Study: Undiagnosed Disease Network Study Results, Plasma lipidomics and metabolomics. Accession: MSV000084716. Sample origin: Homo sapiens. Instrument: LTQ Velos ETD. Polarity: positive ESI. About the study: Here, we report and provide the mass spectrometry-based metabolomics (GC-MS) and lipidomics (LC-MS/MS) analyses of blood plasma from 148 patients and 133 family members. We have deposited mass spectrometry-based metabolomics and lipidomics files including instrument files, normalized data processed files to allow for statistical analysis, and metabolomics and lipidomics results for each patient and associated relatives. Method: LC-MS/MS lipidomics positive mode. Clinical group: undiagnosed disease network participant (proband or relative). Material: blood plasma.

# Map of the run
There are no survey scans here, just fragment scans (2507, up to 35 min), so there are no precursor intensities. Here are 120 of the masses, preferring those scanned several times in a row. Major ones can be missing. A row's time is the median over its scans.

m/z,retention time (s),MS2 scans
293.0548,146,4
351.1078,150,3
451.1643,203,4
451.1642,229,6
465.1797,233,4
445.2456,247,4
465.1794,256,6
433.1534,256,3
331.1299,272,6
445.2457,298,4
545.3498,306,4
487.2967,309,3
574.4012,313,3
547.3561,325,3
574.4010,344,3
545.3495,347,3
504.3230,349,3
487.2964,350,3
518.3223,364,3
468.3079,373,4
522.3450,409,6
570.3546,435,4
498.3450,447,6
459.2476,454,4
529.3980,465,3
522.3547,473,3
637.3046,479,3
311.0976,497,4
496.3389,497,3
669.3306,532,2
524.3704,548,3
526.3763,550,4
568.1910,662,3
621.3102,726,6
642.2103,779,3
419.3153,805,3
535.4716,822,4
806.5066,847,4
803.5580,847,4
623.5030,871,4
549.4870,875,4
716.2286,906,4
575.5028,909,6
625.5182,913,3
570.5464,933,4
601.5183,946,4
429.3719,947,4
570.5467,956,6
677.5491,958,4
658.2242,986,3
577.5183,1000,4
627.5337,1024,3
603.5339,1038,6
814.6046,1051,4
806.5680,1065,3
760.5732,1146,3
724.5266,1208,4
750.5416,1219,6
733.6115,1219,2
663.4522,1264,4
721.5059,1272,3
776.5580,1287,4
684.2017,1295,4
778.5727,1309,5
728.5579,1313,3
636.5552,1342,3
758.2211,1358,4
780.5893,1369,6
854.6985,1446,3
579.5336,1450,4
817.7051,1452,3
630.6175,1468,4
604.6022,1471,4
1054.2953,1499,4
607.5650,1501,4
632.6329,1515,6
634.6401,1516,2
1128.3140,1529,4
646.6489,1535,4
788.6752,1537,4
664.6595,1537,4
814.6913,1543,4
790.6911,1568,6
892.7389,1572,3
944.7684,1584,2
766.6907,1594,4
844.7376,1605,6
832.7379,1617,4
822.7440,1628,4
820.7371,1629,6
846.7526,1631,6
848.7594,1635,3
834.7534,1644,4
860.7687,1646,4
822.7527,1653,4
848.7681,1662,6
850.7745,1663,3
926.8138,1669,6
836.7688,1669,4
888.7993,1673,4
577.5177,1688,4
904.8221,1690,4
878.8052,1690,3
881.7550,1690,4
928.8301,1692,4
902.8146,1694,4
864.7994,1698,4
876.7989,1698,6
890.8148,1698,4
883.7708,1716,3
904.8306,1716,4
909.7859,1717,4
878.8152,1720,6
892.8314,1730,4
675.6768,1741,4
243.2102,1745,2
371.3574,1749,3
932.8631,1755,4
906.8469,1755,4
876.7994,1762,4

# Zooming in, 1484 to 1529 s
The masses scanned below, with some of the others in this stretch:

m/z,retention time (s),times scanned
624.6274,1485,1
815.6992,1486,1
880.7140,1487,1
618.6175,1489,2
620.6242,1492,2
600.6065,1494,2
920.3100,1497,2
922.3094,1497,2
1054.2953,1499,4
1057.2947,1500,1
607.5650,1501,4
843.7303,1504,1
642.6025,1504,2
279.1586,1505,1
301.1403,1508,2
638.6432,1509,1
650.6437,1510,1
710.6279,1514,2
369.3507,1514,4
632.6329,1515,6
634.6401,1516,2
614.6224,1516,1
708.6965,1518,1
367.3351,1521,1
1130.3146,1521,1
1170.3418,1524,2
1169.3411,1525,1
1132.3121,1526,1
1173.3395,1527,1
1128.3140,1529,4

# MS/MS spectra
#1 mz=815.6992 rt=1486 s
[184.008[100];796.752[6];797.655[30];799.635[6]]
Best ion formula, uncertain: C47H96N2O6P+. A better scan would help confirm this.

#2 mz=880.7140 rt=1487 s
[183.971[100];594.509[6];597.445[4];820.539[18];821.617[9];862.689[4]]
Best ion formula, uncertain: C52H99NO7P+. A better scan would help confirm this. Some main peaks are unassigned, so the spectrum may be mixed.

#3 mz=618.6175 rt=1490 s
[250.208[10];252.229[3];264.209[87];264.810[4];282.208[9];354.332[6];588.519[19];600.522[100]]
Composition C41H80NO2+; not identified further. A better scan would help confirm this. Some main peaks are unassigned, so the spectrum may be mixed.

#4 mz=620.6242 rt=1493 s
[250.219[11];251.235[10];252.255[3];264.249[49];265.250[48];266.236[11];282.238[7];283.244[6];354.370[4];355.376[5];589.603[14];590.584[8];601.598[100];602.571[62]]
Best ion formula, uncertain: C41H80NO2+. What was isolated is the M+2 isotope of that ion.

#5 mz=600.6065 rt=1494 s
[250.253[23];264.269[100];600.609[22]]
A weak lead: Cer 41:1;O2, C41H81NO3, [M+H-2H2O]+. Another ion of the same compound would help confirm this.
Peak assignments: 600.609 C41H78NO+ precursor; 264.269 C18H34N+; 250.253 C17H32N+

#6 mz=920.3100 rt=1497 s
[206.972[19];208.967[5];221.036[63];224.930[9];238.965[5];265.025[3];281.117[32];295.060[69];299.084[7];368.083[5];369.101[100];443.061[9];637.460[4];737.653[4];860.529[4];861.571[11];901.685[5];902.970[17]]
Reads as siloxane background ion. A better scan would help confirm this.

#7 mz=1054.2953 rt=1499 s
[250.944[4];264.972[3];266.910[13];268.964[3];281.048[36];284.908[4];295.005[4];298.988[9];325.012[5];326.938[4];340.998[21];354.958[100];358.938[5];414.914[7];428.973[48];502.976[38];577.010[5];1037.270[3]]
Reads as siloxane background ion. A better scan would help confirm this.

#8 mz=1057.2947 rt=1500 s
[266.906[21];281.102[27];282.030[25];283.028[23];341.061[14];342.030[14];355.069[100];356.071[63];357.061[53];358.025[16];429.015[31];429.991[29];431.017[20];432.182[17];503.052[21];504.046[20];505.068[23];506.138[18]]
Reads as siloxane background ion. A better scan would help confirm this.

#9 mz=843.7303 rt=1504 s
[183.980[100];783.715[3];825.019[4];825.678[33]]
Composition C49H100N2O6P+; not identified further. A better scan would help confirm this.

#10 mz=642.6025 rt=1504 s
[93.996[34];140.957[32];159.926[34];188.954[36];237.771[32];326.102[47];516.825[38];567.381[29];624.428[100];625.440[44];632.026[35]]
Best ion formula, uncertain: C39H80NO5+.

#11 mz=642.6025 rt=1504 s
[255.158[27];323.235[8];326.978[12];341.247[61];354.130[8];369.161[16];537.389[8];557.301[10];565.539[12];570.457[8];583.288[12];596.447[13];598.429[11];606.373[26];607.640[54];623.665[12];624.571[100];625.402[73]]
Best ion formula, uncertain: C39H80NO5+.

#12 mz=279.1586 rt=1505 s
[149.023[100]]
Likely formula C16H22O4 ([M+H]+, ion C16H23O4+). Likely class: Benzene and substituted derivatives.
Peak assignments: 149.023 C8H5O3+
Chance of each structure for C16H22O4 [M+H]+: Dibutyl phthalate, CCCCOC(=O)c1ccccc1C(=O)OCCCC: 0.32; Diisobutyl phthalate, CC(C)COC(=O)c1ccccc1C(=O)OCC(C)C: 0.06; Octyl hydrogen phthalate, CCCCCCCCOC(=O)c1ccccc1C(=O)O: 0.05; other: 0.57

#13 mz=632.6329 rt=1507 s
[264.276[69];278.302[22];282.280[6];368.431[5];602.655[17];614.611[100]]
Best ion formula, uncertain: C42H82NO2+. A better scan would help confirm this. Some main peaks are unassigned, so the spectrum may be mixed.

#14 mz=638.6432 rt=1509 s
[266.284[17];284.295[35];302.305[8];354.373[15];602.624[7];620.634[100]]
Likely the lipid Cer 41:0;O2 (C41H83NO3, [M+H]+).
Peak assignments: 620.634 C41H82NO2+; 602.624 C41H80NO+; 354.373 C23H48NO+; 302.305 C18H40NO2+; 284.295 C18H38NO+; 266.284 C18H36N+

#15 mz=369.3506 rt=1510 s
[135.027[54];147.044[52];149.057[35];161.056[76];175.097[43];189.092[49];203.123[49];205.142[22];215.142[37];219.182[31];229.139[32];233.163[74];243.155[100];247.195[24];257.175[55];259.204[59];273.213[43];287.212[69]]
Composition C27H45+; not identified further. A better scan would help confirm this. Some main peaks are unassigned, so the spectrum may be mixed.

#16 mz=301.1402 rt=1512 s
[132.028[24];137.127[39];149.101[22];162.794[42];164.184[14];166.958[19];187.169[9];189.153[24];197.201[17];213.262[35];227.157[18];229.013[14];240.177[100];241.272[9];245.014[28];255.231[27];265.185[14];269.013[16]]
Best ion formula, uncertain: C16H22NaO4+. Some main peaks are unassigned, so the spectrum may be mixed.

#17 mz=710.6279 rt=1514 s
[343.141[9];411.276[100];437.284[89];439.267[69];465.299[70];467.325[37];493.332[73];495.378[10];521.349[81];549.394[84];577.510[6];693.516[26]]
Composition C43H84NO6+; not identified further. A better scan would help confirm this. Some main peaks are unassigned, so the spectrum may be mixed.

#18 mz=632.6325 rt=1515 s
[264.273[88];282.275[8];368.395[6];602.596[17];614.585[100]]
Best ion formula, uncertain: C42H82NO2+. A better scan would help confirm this. Some main peaks are unassigned, so the spectrum may be mixed.

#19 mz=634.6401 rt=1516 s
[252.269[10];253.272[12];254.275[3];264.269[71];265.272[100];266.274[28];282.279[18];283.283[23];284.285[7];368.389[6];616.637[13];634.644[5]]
Best ion formula, uncertain: C42H82NO2+. What was isolated is the M+2 isotope of that ion.

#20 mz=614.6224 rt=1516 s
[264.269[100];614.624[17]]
Likely the lipid Cer 42:1;O2 (C42H83NO3, [M+H-2H2O]+).
Peak assignments: 614.624 C42H80NO+ precursor; 264.269 C18H34N+

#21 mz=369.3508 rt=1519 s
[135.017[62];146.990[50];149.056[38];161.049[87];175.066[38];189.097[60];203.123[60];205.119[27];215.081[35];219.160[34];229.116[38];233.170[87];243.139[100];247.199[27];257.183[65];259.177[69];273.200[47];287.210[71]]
Composition C27H45+; not identified further. A better scan would help confirm this. Some main peaks are unassigned, so the spectrum may be mixed.

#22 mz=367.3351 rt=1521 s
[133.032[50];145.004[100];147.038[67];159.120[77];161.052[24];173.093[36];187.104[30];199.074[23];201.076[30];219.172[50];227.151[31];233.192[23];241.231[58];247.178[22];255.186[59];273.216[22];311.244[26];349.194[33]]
No confident formula. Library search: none.

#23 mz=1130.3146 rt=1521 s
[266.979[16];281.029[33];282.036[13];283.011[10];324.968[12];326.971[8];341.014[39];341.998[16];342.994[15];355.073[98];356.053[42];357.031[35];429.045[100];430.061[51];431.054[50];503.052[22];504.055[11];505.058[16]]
Reads as siloxane background ion. A better scan would help confirm this.

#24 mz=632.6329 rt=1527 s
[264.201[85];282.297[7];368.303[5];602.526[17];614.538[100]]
Composition C42H82NO2+; not identified further. A better scan would help confirm this. Some main peaks are unassigned, so the spectrum may be mixed.

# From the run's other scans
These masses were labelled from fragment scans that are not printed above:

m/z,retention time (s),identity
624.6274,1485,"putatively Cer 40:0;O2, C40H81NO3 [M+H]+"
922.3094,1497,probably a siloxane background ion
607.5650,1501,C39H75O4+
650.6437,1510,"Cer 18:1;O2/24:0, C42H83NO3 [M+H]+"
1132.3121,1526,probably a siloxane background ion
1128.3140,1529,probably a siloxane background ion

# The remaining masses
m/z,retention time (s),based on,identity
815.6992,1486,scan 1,tentatively C47H96N2O6P+
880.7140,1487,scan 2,tentatively C52H99NO7P+ (the spectrum may be mixed)
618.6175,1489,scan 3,probably C41H80NO2+ (the spectrum may be mixed)
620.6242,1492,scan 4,perhaps an isotope peak of C41H80NO2+
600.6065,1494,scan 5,"tentatively Cer 41:1;O2, C41H81NO3 [M+H-2H2O]+"
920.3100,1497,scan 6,probably a siloxane background ion
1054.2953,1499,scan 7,probably a siloxane background ion
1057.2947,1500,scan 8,probably a siloxane background ion
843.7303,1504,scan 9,probably C49H100N2O6P+
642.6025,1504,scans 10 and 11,tentatively C39H80NO5+
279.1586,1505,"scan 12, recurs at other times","probably C16H22O4 [M+H]+ (perhaps background, or a peak's tail)"
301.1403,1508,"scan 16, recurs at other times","tentatively C16H22NaO4+ (the spectrum may be mixed) (perhaps background, or a peak's tail)"
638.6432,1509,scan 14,"likely Cer 41:0;O2, C41H83NO3 [M+H]+"
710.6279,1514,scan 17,probably C43H84NO6+ (the spectrum may be mixed)
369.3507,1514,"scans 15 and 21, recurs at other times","probably C27H45+ (the spectrum may be mixed) (perhaps background, or a peak's tail)"
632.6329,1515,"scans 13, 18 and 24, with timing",probably [M+H-H2O]+ of the molecule that gives 650.6437 (Cer 18:1;O2/24:0)
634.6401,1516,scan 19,perhaps an isotope peak of C42H82NO2+
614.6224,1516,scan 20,"likely Cer 42:1;O2, C42H83NO3 [M+H-2H2O]+"
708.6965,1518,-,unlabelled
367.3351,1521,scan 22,unlabelled
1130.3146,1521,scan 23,probably a siloxane background ion
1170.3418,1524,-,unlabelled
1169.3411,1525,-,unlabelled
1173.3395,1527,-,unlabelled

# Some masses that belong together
- At 1510 s, 2 masses probably come from one molecule, Cer 18:1;O2/24:0 (C42H83NO3): 650.6437 [M+H]+ and 632.6329 [M+H-H2O]+.